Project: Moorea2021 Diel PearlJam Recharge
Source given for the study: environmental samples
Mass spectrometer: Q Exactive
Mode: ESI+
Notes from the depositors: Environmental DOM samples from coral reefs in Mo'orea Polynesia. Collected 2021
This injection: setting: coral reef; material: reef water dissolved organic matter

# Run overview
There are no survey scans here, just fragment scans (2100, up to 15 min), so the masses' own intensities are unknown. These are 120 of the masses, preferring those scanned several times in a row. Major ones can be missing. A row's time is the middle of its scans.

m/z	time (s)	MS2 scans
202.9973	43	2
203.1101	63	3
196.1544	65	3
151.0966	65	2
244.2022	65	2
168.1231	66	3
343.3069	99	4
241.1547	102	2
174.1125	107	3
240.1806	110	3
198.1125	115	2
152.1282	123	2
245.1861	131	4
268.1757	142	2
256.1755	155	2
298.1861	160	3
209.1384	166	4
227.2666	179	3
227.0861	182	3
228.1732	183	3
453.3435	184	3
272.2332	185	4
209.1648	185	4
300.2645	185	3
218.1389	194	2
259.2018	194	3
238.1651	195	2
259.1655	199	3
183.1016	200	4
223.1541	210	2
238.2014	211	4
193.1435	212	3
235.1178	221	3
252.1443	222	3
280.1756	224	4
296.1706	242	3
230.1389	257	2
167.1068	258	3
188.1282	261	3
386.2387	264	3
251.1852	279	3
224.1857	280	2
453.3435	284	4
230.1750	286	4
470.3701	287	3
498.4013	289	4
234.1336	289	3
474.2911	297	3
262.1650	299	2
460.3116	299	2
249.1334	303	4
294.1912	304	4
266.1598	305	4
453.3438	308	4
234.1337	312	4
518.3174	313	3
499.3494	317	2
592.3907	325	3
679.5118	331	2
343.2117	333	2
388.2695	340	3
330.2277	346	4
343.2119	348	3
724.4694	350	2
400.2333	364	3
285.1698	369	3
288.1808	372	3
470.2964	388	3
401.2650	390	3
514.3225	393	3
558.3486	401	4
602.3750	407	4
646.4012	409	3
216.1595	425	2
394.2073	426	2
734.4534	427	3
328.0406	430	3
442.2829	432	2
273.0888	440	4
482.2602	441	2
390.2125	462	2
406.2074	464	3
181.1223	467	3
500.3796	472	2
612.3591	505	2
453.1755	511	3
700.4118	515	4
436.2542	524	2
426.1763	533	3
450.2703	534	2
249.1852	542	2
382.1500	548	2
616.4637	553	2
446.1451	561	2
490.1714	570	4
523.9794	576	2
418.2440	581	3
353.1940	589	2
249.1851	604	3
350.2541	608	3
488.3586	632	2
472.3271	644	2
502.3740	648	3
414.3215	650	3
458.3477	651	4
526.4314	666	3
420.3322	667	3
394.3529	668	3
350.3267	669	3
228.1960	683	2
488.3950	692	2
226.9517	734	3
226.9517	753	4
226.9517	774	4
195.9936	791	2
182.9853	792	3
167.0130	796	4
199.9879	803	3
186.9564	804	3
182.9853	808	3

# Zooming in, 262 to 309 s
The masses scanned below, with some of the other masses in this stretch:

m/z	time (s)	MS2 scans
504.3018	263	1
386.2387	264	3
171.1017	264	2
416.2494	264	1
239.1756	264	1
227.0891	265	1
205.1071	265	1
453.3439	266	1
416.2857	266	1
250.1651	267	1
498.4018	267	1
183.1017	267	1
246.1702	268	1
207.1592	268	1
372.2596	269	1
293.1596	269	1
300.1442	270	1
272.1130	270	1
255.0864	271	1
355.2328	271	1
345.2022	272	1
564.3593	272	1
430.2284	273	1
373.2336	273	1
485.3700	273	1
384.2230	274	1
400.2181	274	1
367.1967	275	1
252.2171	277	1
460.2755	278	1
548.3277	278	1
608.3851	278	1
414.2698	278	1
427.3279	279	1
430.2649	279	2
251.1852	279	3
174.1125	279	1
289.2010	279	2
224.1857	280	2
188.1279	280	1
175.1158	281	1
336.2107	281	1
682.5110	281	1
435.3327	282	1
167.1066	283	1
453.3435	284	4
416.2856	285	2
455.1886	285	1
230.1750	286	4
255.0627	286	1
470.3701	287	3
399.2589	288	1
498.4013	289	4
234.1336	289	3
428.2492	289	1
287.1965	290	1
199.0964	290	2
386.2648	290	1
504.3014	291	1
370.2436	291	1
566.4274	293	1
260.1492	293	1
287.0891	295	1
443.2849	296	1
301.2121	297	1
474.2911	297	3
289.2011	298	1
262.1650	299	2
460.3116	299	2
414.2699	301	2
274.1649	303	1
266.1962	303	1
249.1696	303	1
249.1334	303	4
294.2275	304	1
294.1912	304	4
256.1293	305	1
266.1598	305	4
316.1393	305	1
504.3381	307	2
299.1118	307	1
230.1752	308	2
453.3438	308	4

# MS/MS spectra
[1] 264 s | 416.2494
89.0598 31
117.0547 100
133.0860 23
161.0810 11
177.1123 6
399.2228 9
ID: [M+NH4]+ of C17H34O10; a weak lead is COC(=O)COCCOCCOCCOCCOCCOCCOCCO or something close to it. (p = 0.52). Likely class: Carboxylic acids and derivatives.
Possible structures for C17H34O10 [M+NH4]+ (probability):
COC(=O)COCCOCCOCCOCCOCCOCCOCCO 0.38
none of these 0.62
Peak formulas, by exact mass:
m/z 89.0598 C4H9O2+
m/z 117.0547 C5H9O3+
m/z 133.0860 C6H13O3+
m/z 161.0810 C7H13O4+
m/z 177.1123 C8H17O4+
m/z 399.2228 C17H35O10+

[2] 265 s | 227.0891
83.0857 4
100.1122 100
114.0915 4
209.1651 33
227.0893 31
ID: Ion formula C9H16NaO5+; adduct and structure open. Another ion of the same compound would help confirm this. Some main peaks are unassigned, so the spectrum may be mixed.

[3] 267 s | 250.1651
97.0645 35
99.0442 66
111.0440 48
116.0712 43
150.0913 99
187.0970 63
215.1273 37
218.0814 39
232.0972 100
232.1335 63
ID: Tentative composition C11H24NO5+. Another ion of the same compound would help confirm this. (p = 0.83).
Peak formulas, by exact mass:
m/z 97.0645 C6H9O+
m/z 99.0442 C5H7O2+
m/z 111.0440 C6H7O2+
m/z 150.0913 C9H12NO+
m/z 187.0970 C9H15O4+
m/z 215.1273 C11H19O4+

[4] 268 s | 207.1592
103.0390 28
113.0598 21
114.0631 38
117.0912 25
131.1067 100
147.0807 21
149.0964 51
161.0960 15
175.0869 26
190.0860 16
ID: C10H23O4+; most likely C10H22O4 as [M+H]+. No structure assigned.

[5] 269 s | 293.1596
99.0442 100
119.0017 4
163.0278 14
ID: Low-mass fragments fit 99.0442 C5H7O2+. Tentative formulas, best first: C13H25O7+ 0.40. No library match.

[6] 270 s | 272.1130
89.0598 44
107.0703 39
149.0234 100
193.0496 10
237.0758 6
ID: Ion formula C12H18NO6+; adduct and structure open. (p = 1.00).
Peak formulas, by exact mass:
m/z 89.0598 C4H9O2+
m/z 107.0703 C4H11O3+
m/z 149.0234 C8H5O3+
m/z 193.0496 C10H9O4+
m/z 237.0758 C12H13O5+

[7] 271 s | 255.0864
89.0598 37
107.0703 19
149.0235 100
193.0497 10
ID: Tentatively 2-[2-(2-hydroxyethoxy)ethoxycarbonyl]benzoic acid, O=C(O)c1ccccc1C(=O)OCCOCCO (C12H14O6, [M+H]+). (p = 0.57).
Possible structures for C12H14O6 [M+H]+ (probability):
2-[2-(2-hydroxyethoxy)ethoxycarbonyl]benzoic acid, O=C(O)c1ccccc1C(=O)OCCOCCO 0.57
bis(2-hydroxyethyl) benzene-1,2-dicarboxylate, O=C(OCCO)c1ccccc1C(=O)OCCO 0.05
none of these 0.38
Peak formulas, by exact mass:
m/z 89.0598 C4H9O2+
m/z 107.0703 C4H11O3+
m/z 149.0235 C8H5O3+
m/z 193.0497 C10H9O4+

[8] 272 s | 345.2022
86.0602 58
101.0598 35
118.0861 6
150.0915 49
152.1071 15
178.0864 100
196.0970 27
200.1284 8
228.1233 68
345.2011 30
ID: C16H29N2O6+; most likely C16H28N2O6 as [M+H]+. No structure assigned. (p = 0.97).
Possible structures for C16H28N2O6 [M+H]+ (probability):
O=C(O)CCCNC(=O)CCCCCCC(=O)NCCCC(=O)O 0.24
COC(=O)CCCNC(=O)CCCCC(=O)NCCCC(=O)OC (in silico) 0.05
CC(C)C(NC(=O)CCCCC(=O)NC(C(=O)O)C(C)C)C(=O)O 0.03
none of these 0.68
Peak formulas, by exact mass:
m/z 86.0602 C4H8NO+
m/z 101.0598 C5H9O2+
m/z 118.0861 C5H12NO2+
m/z 150.0915 C9H12NO+
m/z 152.1071 C9H14NO+
m/z 178.0864 C10H12NO2+
m/z 196.0970 C10H14NO3+
m/z 200.1284 C10H18NO3+
m/z 228.1233 C11H18NO4+
m/z 345.2011 precursor

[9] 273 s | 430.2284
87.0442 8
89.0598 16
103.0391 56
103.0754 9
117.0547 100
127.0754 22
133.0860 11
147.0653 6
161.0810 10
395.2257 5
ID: [M+NH4]+ of C17H32O11; a weak lead is COC(=O)COCCOCCOCCOCCOCCOCCOCC(=O)O or something close to it. (p = 0.51).
Possible structures for C17H32O11 [M+NH4]+ (probability):
COC(=O)COCCOCCOCCOCCOCCOCCOCC(=O)O 0.44
none of these 0.56
Peak formulas, by exact mass:
m/z 87.0442 C4H7O2+
m/z 89.0598 C4H9O2+
m/z 103.0391 C4H7O3+
m/z 103.0754 C5H11O2+
m/z 117.0547 C5H9O3+
m/z 127.0754 C7H11O2+
m/z 133.0860 C6H13O3+
m/z 147.0653 C6H11O4+
m/z 161.0810 C7H13O4+

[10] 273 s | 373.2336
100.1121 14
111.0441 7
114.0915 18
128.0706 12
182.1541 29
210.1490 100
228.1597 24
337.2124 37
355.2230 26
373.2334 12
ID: [M+H]+ of C18H32N2O6; a weak lead is O=C(O)CCCCC(=O)NCCCCCCNC(=O)CCCCC(=O)O or something close to it. (p = 0.51).
Possible structures for C18H32N2O6 [M+H]+ (probability):
O=C(O)CCCCC(=O)NCCCCCCNC(=O)CCCCC(=O)O 0.25
none of these 0.75
Peak formulas, by exact mass:
m/z 100.1121 C6H14N+
m/z 111.0441 C6H7O2+
m/z 114.0915 C6H12NO+
m/z 128.0706 C6H10NO2+
m/z 182.1541 C11H20NO+
m/z 210.1490 C12H20NO2+
m/z 228.1597 C12H22NO3+
m/z 337.2124 C18H29N2O4+
m/z 355.2230 C18H31N2O5+
m/z 373.2334 precursor

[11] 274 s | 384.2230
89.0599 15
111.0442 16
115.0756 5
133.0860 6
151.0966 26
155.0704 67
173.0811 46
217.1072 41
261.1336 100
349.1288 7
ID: C16H34NO9+; most likely C16H30O9 as [M+NH4]+. No structure assigned. (p = 1.00).
Peak formulas, by exact mass:
m/z 89.0599 C4H9O2+
m/z 111.0442 C6H7O2+
m/z 115.0756 C6H11O2+
m/z 133.0860 C6H13O3+
m/z 151.0966 C6H15O4+
m/z 155.0704 C8H11O3+
m/z 173.0811 C8H13O4+

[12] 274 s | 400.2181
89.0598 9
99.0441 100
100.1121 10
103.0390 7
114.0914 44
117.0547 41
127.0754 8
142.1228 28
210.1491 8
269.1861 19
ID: Tentative composition C16H34NO10+. (p = 0.77).
Peak formulas, by exact mass:
m/z 89.0598 C4H9O2+
m/z 99.0441 C5H7O2+
m/z 103.0390 C4H7O3+
m/z 117.0547 C5H9O3+
m/z 127.0754 C7H11O2+
m/z 210.1491 C12H20NO2+

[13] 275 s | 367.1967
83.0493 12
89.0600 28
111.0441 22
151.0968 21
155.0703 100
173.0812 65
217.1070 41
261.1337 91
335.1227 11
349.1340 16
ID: Elutes with scan 11, and the two masses fit one molecule, C16H30O9, as [M+NH4]+ there and [M+H]+ here. So this ion is probably C16H31O9+.
Possible structures for C16H30O9 [M+H]+ (probability):
O=C(O)CCCCC(=O)OCCOCCOCCOCCOCCO 0.16
O=C(CCCCC(=O)OCCOCCOCCO)OCCOCCO (in silico) 0.06
none of these 0.78
Peak formulas, by exact mass:
m/z 83.0493 C5H7O+
m/z 89.0600 C4H9O2+
m/z 111.0441 C6H7O2+
m/z 151.0968 C6H15O4+
m/z 155.0703 C8H11O3+
m/z 173.0812 C8H13O4+
m/z 217.1070 C10H17O5+
m/z 261.1337 C12H21O6+

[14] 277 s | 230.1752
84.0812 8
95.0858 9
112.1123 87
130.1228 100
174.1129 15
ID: Level 3: C12H23NO3 | [M+H]+ | Icaridin or isomer | CCC(C)OC(=O)N1CCCCC1CCO.
Peak formulas, by exact mass:
m/z 84.0812 C5H10N+
m/z 95.0858 C7H11+
m/z 112.1123 C7H14N+
m/z 130.1228 C7H16NO+
m/z 174.1129 C8H16NO3+

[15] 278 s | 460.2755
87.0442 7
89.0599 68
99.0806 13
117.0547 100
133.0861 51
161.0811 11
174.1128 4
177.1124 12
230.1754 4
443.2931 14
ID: [M+NH4]+ of C19H38O11, probably COC(=O)COCCOCCOCCOCCOCCOCCOCCOCCO. (p = 0.72).
Possible structures for C19H38O11 [M+NH4]+ (probability):
COC(=O)COCCOCCOCCOCCOCCOCCOCCOCCO 0.72
O=C(O)CCOCCOCCOCCOCCOCCOCCOCCOCCO 0.05
none of these 0.23
Peak formulas, by exact mass:
m/z 87.0442 C4H7O2+
m/z 89.0599 C4H9O2+ (piece *CCOCCO)
m/z 99.0806 C6H11O+
m/z 117.0547 C5H9O3+
m/z 133.0861 C6H13O3+ (piece *CCOCCOCCO)
m/z 161.0811 C7H13O4+
m/z 174.1128 C8H16NO3+
m/z 177.1124 C8H17O4+ (piece *CCOCCOCCOCCO)
m/z 230.1754 C12H24NO3+

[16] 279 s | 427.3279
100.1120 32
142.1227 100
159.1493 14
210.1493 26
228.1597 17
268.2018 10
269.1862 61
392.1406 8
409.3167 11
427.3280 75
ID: C22H43N4O4+; most likely C22H42N4O4 as [M+H]+. No structure assigned. (p = 0.96).
Possible structures for C22H42N4O4 [M+H]+ (probability):
CC(=O)NCCCCCCNC(=O)CCCCC(=O)NCCCCCCNC(C)=O (in silico) 0.15
none of these 0.85
Peak formulas, by exact mass:
m/z 100.1120 C6H14N+
m/z 142.1227 C8H16NO+
m/z 159.1493 C8H19N2O+
m/z 210.1493 C12H20NO2+
m/z 228.1597 C12H22NO3+
m/z 268.2018 C14H26N3O2+
m/z 269.1862 C14H25N2O3+
m/z 409.3167 C22H41N4O3+
m/z 427.3280 precursor

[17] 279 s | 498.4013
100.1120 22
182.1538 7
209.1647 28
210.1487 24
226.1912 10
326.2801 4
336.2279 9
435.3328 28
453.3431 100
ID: Precursor loses C2H7N to 453.3431. Low-mass fragments fit 100.1120 C6H14N+. No confident formula. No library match.

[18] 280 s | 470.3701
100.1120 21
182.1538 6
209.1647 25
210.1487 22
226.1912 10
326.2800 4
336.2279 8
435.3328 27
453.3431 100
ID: Tentatively O=C1CCCCC(=O)NCCCCCCNC(=O)CCCCC(=O)NCCCCCCN1 (C24H44N4O4, [M+NH4]+). (p = 0.68).
Possible structures for C24H44N4O4 [M+NH4]+ (probability):
O=C1CCCCC(=O)NCCCCCCNC(=O)CCCCC(=O)NCCCCCCN1 0.68
none of these 0.32
Peak formulas, by exact mass:
m/z 100.1120 C6H14N+
m/z 182.1538 C11H20NO+
m/z 209.1647 C12H21N2O+
m/z 210.1487 C12H20NO2+
m/z 226.1912 C12H24N3O+
m/z 326.2800 C18H36N3O2+
m/z 435.3328 C24H43N4O3+
m/z 453.3431 C24H45N4O4+

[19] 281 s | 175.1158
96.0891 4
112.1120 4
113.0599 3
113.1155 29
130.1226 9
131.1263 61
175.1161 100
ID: Ion formula C8H16NO3+; adduct and structure open. The selected precursor is its M+1 isotope peak.

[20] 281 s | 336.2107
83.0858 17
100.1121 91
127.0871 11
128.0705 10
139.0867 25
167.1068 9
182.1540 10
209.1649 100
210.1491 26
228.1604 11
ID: Low-mass fragments fit 139.0867 C7H11N2O+, 127.0871 C6H11N2O+, 100.1121 C6H14N+, 83.0858 C6H11+. Tentative formulas, best first: C18H30N3OS+ 0.48. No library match.

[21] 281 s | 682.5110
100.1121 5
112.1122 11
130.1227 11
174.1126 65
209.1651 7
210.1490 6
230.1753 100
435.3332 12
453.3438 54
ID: Low-mass fragments fit 130.1227 C7H16NO+, 112.1122 C7H14N+. No confident formula. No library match.

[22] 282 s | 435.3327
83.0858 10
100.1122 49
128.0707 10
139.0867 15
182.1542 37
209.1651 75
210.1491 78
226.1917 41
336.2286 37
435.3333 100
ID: Appears at about the same time as scan 18, and together they fit one molecule, C24H44N4O4, as [M+NH4]+ there and [M+H-H2O]+ here. That would make the ion C24H43N4O3+.
Peak formulas, by exact mass:
m/z 83.0858 C6H11+
m/z 100.1122 C6H14N+
m/z 128.0707 C6H10NO2+
m/z 139.0867 C7H11N2O+
m/z 182.1542 C11H20NO+
m/z 209.1651 C12H21N2O+
m/z 210.1491 C12H20NO2+
m/z 226.1917 C12H24N3O+
m/z 336.2286 C18H30N3O3+
m/z 435.3333 precursor

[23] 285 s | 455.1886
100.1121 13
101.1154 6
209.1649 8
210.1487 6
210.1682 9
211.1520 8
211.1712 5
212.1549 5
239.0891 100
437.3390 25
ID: Tentatively Lactone G (AA-DEG), O=C1CCCCC(=O)OCCOCCO1 (C10H16O5, [2M+Na]+). Another ion of the same compound would help confirm this. (p = 0.58).
Peak formulas, by exact mass:
m/z 239.0891 C10H16NaO5+

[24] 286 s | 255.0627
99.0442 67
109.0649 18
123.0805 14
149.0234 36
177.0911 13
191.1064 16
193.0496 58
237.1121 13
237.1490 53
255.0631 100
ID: Appears at about the same time as scan 23, and together they fit one molecule, C10H16O5, as [2M+Na]+ there and [M+K]+ here. Going by this scan only: Low-mass fragments fit 109.0649 C7H9O+, 99.0442 C5H7O2+. No confident formula. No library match.

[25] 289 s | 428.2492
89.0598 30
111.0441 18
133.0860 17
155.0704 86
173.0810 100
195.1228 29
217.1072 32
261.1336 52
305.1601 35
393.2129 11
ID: [M+NH4]+ of C18H34O10; a weak lead is O=C(O)CCCCC(=O)OCCOCCOCCOCCOCCOCCO or something close to it. (p = 0.52).
Possible structures for C18H34O10 [M+NH4]+ (probability):
O=C(O)CCCCC(=O)OCCOCCOCCOCCOCCOCCO 0.38
none of these 0.62
Peak formulas, by exact mass:
m/z 89.0598 C4H9O2+
m/z 111.0441 C6H7O2+
m/z 133.0860 C6H13O3+
m/z 155.0704 C8H11O3+
m/z 173.0810 C8H13O4+
m/z 195.1228 C8H19O5+
m/z 217.1072 C10H17O5+
m/z 393.2129 C18H33O9+

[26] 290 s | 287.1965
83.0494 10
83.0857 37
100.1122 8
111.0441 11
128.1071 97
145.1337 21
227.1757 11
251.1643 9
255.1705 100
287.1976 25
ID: Ion formula C14H27N2O4+; adduct and structure open. (p = 1.00).
Peak formulas, by exact mass:
m/z 83.0494 C5H7O+
m/z 83.0857 C6H11+
m/z 100.1122 C6H14N+
m/z 111.0441 C6H7O2+
m/z 128.1071 C7H14NO+
m/z 145.1337 C7H17N2O+
m/z 227.1757 C12H23N2O2+
m/z 255.1705 C13H23N2O3+
m/z 287.1976 precursor

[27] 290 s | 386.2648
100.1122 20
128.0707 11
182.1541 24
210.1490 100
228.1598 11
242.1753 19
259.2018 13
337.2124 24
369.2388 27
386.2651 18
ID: C19H36N3O5+; most likely C19H35N3O5 as [M+H]+. No structure assigned. (p = 0.92).
Peak formulas, by exact mass:
m/z 100.1122 C6H14N+
m/z 128.0707 C6H10NO2+
m/z 182.1541 C11H20NO+
m/z 210.1490 C12H20NO2+
m/z 228.1598 C12H22NO3+
m/z 242.1753 C13H24NO3+
m/z 259.2018 C13H27N2O3+
m/z 337.2124 C18H29N2O4+
m/z 369.2388 C19H33N2O5+
m/z 386.2651 precursor

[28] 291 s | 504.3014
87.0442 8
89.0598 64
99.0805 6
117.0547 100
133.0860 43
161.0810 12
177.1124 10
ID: [M+NH4]+ of C21H42O12, probably COC(=O)COCCOCCOCCOCCOCCOCCOCCOCCOCCO. (p = 0.77). Likely class: Carboxylic acids and derivatives.
Possible structures for C21H42O12 [M+NH4]+ (probability):
COC(=O)COCCOCCOCCOCCOCCOCCOCCOCCOCCO 0.77
none of these 0.23
Peak formulas, by exact mass:
m/z 87.0442 C4H7O2+
m/z 89.0598 C4H9O2+ (piece *CCOCCO)
m/z 99.0805 C6H11O+
m/z 117.0547 C5H9O3+
m/z 133.0860 C6H13O3+ (piece *CCOCCOCCO)
m/z 161.0810 C7H13O4+
m/z 177.1124 C8H17O4+ (piece *CCOCCOCCOCCO)

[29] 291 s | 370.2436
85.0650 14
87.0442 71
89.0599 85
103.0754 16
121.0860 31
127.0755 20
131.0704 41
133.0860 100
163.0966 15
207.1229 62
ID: C16H36NO8+; most likely C16H32O8 as [M+NH4]+. No structure assigned. (p = 0.97).
Peak formulas, by exact mass:
m/z 85.0650 C5H9O+
m/z 87.0442 C4H7O2+
m/z 89.0599 C4H9O2+
m/z 103.0754 C5H11O2+
m/z 121.0860 C5H13O3+
m/z 127.0755 C7H11O2+
m/z 131.0704 C6H11O3+
m/z 133.0860 C6H13O3+
m/z 163.0966 C7H15O4+
m/z 207.1229 C9H19O5+

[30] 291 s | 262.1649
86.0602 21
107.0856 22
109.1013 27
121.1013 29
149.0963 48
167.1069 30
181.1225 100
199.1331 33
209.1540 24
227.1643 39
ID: Tentative composition C12H24NO5+. (p = 0.85).
Peak formulas, by exact mass:
m/z 86.0602 C4H8NO+
m/z 107.0856 C8H11+
m/z 109.1013 C8H13+
m/z 121.1013 C9H13+
m/z 149.0963 C10H13O+
m/z 167.1069 C10H15O2+
m/z 181.1225 C11H17O2+
m/z 199.1331 C11H19O3+

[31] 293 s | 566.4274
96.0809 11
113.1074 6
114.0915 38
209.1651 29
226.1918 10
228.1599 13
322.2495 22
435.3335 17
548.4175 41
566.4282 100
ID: Tentatively O=C1CCCCCNC(=O)CCCCCNC(=O)CCCCCNC(=O)CCCCCNC(=O)CCCCCN1 (C30H55N5O5, [M+H]+). (p = 0.58).
Possible structures for C30H55N5O5 [M+H]+ (probability):
O=C1CCCCCNC(=O)CCCCCNC(=O)CCCCCNC(=O)CCCCCNC(=O)CCCCCN1 0.58
none of these 0.42
Peak formulas, by exact mass:
m/z 96.0809 C6H10N+
m/z 113.1074 C6H13N2+
m/z 114.0915 C6H12NO+
m/z 209.1651 C12H21N2O+
m/z 226.1918 C12H24N3O+
m/z 228.1599 C12H22NO3+
m/z 322.2495 C18H32N3O2+
m/z 435.3335 C24H43N4O3+
m/z 548.4175 C30H54N5O4+
m/z 566.4282 precursor

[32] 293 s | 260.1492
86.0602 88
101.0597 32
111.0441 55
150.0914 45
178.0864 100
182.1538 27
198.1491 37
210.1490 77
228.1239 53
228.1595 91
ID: Ion formula C12H22NO5+; adduct and structure open. (p = 0.99).
Peak formulas, by exact mass:
m/z 86.0602 C4H8NO+
m/z 101.0597 C5H9O2+
m/z 111.0441 C6H7O2+
m/z 150.0914 C9H12NO+
m/z 178.0864 C10H12NO2+
m/z 182.1538 C11H20NO+
m/z 198.1491 C11H20NO2+
m/z 228.1239 C11H18NO4+

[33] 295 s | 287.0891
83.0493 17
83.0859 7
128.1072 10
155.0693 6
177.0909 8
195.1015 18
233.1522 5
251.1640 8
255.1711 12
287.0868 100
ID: Low-mass fragments fit 128.1072 C7H14NO+, 83.0859 C6H11+, 83.0493 C5H7O+. No confident formula. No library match.

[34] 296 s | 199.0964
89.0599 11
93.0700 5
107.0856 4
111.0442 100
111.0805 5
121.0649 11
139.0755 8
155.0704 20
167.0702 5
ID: Ion formula C10H15O4+; adduct and structure open. (p = 1.00).
Peak formulas, by exact mass:
m/z 89.0599 C4H9O2+
m/z 93.0700 C7H9+
m/z 107.0856 C8H11+
m/z 111.0442 C6H7O2+
m/z 111.0805 C7H11O+
m/z 121.0649 C8H9O+
m/z 139.0755 C8H11O2+
m/z 155.0704 C8H11O3+
m/z 167.0702 C9H11O3+

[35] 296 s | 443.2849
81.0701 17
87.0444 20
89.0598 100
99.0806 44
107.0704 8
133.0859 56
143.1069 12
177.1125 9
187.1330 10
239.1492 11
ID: C20H43O10+; most likely C20H42O10 as [M+H]+. No structure assigned. (p = 0.94).
Possible structures for C20H42O10 [M+H]+ (probability):
CCC(CO)(COCCOCCOCCO)COCCOCCOCCOCCO (in silico) 0.08
CCC(COCCOCCO)(COCCOCCO)COCCOCCOCCO 0.07
CCC(O)COCCOCCOCCOCCOCCOCCOCCOCCO 0.04
OCCOCCOCCOCCOCCCCC(O)COCCOCCOCCO (in silico) 0.03
none of these 0.78
Peak formulas, by exact mass:
m/z 81.0701 C6H9+
m/z 87.0444 C4H7O2+
m/z 89.0598 C4H9O2+
m/z 99.0806 C6H11O+
m/z 107.0704 C4H11O3+
m/z 133.0859 C6H13O3+
m/z 143.1069 C8H15O2+
m/z 177.1125 C8H17O4+
m/z 187.1330 C10H19O3+
m/z 239.1492 C10H23O6+

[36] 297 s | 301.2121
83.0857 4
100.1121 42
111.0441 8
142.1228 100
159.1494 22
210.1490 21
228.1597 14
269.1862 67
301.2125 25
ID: C15H29N2O4+; most likely C15H28N2O4 as [M+H]+. No structure assigned. (p = 1.00). Likely class: Fatty Acyls.
Possible structures for C15H28N2O4 [M+H]+ (probability):
CC(=O)NCCCCCCNC(=O)CCCCCC(=O)O (in silico) 0.06
COC(=O)CCCCC(=O)NCCCCCCNC(C)=O (in silico) 0.06
none of these 0.88
Peak formulas, by exact mass:
m/z 83.0857 C6H11+
m/z 100.1121 C6H14N+
m/z 111.0441 C6H7O2+
m/z 142.1228 C8H16NO+
m/z 159.1494 C8H19N2O+
m/z 210.1490 C12H20NO2+
m/z 228.1597 C12H22NO3+
m/z 269.1862 C14H25N2O3+
m/z 301.2125 precursor

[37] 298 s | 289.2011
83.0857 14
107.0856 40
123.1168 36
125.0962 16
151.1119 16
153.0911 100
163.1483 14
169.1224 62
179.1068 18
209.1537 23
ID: C15H29O5+; most likely C15H28O5 as [M+H]+. No structure assigned. (p = 0.92).
Peak formulas, by exact mass:
m/z 83.0857 C6H11+
m/z 107.0856 C8H11+
m/z 123.1168 C9H15+
m/z 125.0962 C8H13O+
m/z 151.1119 C10H15O+
m/z 153.0911 C9H13O2+
m/z 163.1483 C12H19+
m/z 169.1224 C10H17O2+
m/z 209.1537 C13H21O2+

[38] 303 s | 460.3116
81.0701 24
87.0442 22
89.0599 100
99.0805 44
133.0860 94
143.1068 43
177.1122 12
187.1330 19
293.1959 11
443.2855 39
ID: Comes out with scan 35, and together they fit one molecule, C20H42O10, as [M+H]+ there and [M+NH4]+ here. So this ion is probably C20H46NO10+.
Peak formulas, by exact mass:
m/z 81.0701 C6H9+
m/z 87.0442 C4H7O2+
m/z 89.0599 C4H9O2+
m/z 99.0805 C6H11O+
m/z 133.0860 C6H13O3+
m/z 143.1068 C8H15O2+
m/z 177.1122 C8H17O4+
m/z 187.1330 C10H19O3+
m/z 443.2855 C20H43O10+

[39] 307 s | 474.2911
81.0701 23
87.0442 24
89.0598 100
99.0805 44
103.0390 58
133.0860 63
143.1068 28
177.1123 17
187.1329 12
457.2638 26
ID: C20H44NO11+; most likely C20H40O11 as [M+NH4]+. No structure assigned. (p = 0.99).
Peak formulas, by exact mass:
m/z 81.0701 C6H9+
m/z 87.0442 C4H7O2+
m/z 89.0598 C4H9O2+
m/z 99.0805 C6H11O+
m/z 103.0390 C4H7O3+
m/z 133.0860 C6H13O3+
m/z 143.1068 C8H15O2+
m/z 177.1123 C8H17O4+
m/z 187.1329 C10H19O3+
m/z 457.2638 C20H41O11+

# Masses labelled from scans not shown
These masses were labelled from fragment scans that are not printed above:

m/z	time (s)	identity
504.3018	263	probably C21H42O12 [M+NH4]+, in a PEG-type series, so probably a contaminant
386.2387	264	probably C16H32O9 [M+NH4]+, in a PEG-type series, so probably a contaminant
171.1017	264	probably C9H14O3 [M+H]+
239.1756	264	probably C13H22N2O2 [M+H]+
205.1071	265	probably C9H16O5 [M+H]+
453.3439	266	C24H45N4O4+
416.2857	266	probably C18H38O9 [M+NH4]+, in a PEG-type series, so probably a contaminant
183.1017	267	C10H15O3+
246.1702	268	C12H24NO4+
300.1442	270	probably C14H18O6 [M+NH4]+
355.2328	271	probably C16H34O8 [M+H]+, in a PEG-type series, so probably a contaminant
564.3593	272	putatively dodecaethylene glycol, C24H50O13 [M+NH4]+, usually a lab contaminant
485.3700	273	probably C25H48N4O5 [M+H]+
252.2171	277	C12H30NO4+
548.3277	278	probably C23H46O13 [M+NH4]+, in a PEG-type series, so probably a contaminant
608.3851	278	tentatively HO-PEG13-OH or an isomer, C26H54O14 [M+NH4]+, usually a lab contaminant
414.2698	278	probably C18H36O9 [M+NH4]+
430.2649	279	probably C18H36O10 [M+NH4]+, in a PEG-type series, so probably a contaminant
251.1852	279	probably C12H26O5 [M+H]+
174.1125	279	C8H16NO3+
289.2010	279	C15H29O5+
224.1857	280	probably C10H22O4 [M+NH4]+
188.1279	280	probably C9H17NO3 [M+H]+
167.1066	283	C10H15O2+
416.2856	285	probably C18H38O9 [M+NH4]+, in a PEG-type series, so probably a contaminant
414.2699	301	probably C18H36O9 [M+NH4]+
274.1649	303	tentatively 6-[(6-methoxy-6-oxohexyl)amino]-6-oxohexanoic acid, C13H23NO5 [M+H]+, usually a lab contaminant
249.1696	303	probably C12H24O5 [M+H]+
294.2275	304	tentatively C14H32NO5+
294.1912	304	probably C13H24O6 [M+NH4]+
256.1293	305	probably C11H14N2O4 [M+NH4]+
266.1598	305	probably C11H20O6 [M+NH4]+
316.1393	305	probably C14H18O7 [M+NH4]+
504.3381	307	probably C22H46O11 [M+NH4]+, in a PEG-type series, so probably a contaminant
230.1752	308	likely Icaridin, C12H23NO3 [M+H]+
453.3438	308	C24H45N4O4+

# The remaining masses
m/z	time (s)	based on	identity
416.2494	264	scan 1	tentatively COC(=O)COCCOCCOCCOCCOCCOCCOCCO or an isomer, C17H34O10 [M+NH4]+, usually a lab contaminant
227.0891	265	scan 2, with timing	probably [M+Na]+ of the molecule that gives 205.1071 (C9H16O5)
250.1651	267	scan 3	tentatively C11H24NO5+
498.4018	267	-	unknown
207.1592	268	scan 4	probably C10H22O4 [M+H]+
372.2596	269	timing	probably [M+NH4]+ of the molecule that gives 355.2328 (C16H34O8), in a PEG-type series, so probably a contaminant
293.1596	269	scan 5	unknown
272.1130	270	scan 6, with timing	probably [M+NH4]+ of the molecule that gives 255.0864 (C12H14O6), usually a lab contaminant
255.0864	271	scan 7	tentatively 2-[2-(2-hydroxyethoxy)ethoxycarbonyl]benzoic acid, C12H14O6 [M+H]+, usually a lab contaminant
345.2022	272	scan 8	probably C16H28N2O6 [M+H]+
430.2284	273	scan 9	tentatively COC(=O)COCCOCCOCCOCCOCCOCCOCC(=O)O or an isomer, C17H32O11 [M+NH4]+, usually a lab contaminant
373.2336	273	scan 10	tentatively O=C(O)CCCCC(=O)NCCCCCCNC(=O)CCCCC(=O)O or an isomer, C18H32N2O6 [M+H]+, usually a lab contaminant
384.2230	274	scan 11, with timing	probably [M+NH4]+ of the molecule that gives 367.1967 (C16H30O9)
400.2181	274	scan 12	tentatively C16H34NO10+
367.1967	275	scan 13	probably C16H30O9 [M+H]+
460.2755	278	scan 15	likely COC(=O)COCCOCCOCCOCCOCCOCCOCCOCCO, C19H38O11 [M+NH4]+, usually a lab contaminant
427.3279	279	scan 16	probably C22H42N4O4 [M+H]+
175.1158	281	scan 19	perhaps an isotope peak of C8H16NO3+
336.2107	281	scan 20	unknown
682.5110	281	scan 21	unknown
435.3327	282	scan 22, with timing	probably [M+H-H2O]+ of the molecule that gives 470.3701 (tentatively O=C1CCCCC(=O)NCCCCCCNC(=O)CCCCC(=O)NCCCCCCN1), usually a lab contaminant
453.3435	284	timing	probably [M+H]+ of the molecule that gives 470.3701 (tentatively O=C1CCCCC(=O)NCCCCCCNC(=O)CCCCC(=O)NCCCCCCN1), usually a lab contaminant
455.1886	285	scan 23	tentatively Lactone G (AA-DEG), C10H16O5 [2M+Na]+, usually a lab contaminant
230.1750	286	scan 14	tentatively Icaridin or an isomer, C12H23NO3 [M+H]+
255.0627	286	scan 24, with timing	probably [M+K]+ of the molecule that gives 455.1886 (tentatively Lactone G (AA-DEG)), usually a lab contaminant
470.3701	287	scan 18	tentatively O=C1CCCCC(=O)NCCCCCCNC(=O)CCCCC(=O)NCCCCCCN1, C24H44N4O4 [M+NH4]+, usually a lab contaminant
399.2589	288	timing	probably [M+H]+ of the molecule that gives 416.2856 (C18H38O9), in a PEG-type series, so probably a contaminant
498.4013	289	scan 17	unknown
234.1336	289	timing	probably [M+NH4]+ of the molecule that gives 455.1886 (tentatively Lactone G (AA-DEG)), usually a lab contaminant
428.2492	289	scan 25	tentatively O=C(O)CCCCC(=O)OCCOCCOCCOCCOCCOCCO or an isomer, C18H34O10 [M+NH4]+, usually a lab contaminant
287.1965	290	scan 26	C14H27N2O4+
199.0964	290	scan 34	C10H15O4+
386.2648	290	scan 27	probably C19H35N3O5 [M+H]+
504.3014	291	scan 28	likely COC(=O)COCCOCCOCCOCCOCCOCCOCCOCCOCCO, C21H42O12 [M+NH4]+, usually a lab contaminant
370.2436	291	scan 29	probably C16H32O8 [M+NH4]+
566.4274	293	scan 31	tentatively O=C1CCCCCNC(=O)CCCCCNC(=O)CCCCCNC(=O)CCCCCNC(=O)CCCCCN1, C30H55N5O5 [M+H]+, usually a lab contaminant
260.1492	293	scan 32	C12H22NO5+
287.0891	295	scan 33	unknown
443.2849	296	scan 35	probably C20H42O10 [M+H]+, in a PEG-type series, so probably a contaminant
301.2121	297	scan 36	probably C15H28N2O4 [M+H]+
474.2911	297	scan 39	probably C20H40O11 [M+NH4]+, in a PEG-type series, so probably a contaminant
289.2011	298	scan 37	probably C15H28O5 [M+H]+
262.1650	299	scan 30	tentatively C12H24NO5+
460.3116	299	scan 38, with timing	probably [M+NH4]+ of the molecule that gives 443.2849 (C20H42O10), in a PEG-type series, so probably a contaminant
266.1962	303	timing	probably [M+NH4]+ of the molecule that gives 249.1696 (C12H24O5)
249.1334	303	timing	probably [M+H]+ of the molecule that gives 266.1598 (C11H20O6)
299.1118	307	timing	probably [M+H]+ of the molecule that gives 316.1393 (C14H18O7)

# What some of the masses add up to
- At 265 s, 2 masses probably come from one molecule, C9H16O5: 205.1071 [M+H]+ and 227.0891 [M+Na]+.
- At 271 s, 2 masses probably come from one molecule, tentatively 2-[2-(2-hydroxyethoxy)ethoxycarbonyl]benzoic acid (C12H14O6), usually a lab contaminant: 255.0864 [M+H]+ and 272.1130 [M+NH4]+.
- At 271 s, 2 masses probably come from one molecule, C16H34O8, in a PEG-type series, so probably a contaminant: 355.2328 [M+H]+ and 372.2596 [M+NH4]+.
- At 275 s, 2 masses probably come from one molecule, C16H30O9: 367.1967 [M+H]+ and 384.2230 [M+NH4]+.
- At 285 s, 2 masses probably come from one molecule, C18H38O9, in a PEG-type series, so probably a contaminant: 416.2856 [M+NH4]+ and 399.2589 [M+H]+.
- At 285 s, 3 masses probably come from one molecule, tentatively Lactone G (AA-DEG) (C10H16O5), usually a lab contaminant: 455.1886 [2M+Na]+, 234.1336 [M+NH4]+ and 255.0627 [M+K]+.
- At 287 s, 3 masses probably come from one molecule, tentatively O=C1CCCCC(=O)NCCCCCCNC(=O)CCCCC(=O)NCCCCCCN1 (C24H44N4O4), usually a lab contaminant: 470.3701 [M+NH4]+, 453.3435 [M+H]+ and 435.3327 [M+H-H2O]+.
- At 296 s, 2 masses probably come from one molecule, C20H42O10, in a PEG-type series, so probably a contaminant: 443.2849 [M+H]+ and 460.3116 [M+NH4]+.
- At 303 s, 2 masses probably come from one molecule, C12H24O5: 249.1696 [M+H]+ and 266.1962 [M+NH4]+.
- At 305 s, 2 masses probably come from one molecule, C11H20O6: 266.1598 [M+NH4]+ and 249.1334 [M+H]+.
- At 305 s, 2 masses probably come from one molecule, C14H18O7: 316.1393 [M+NH4]+ and 299.1118 [M+H]+.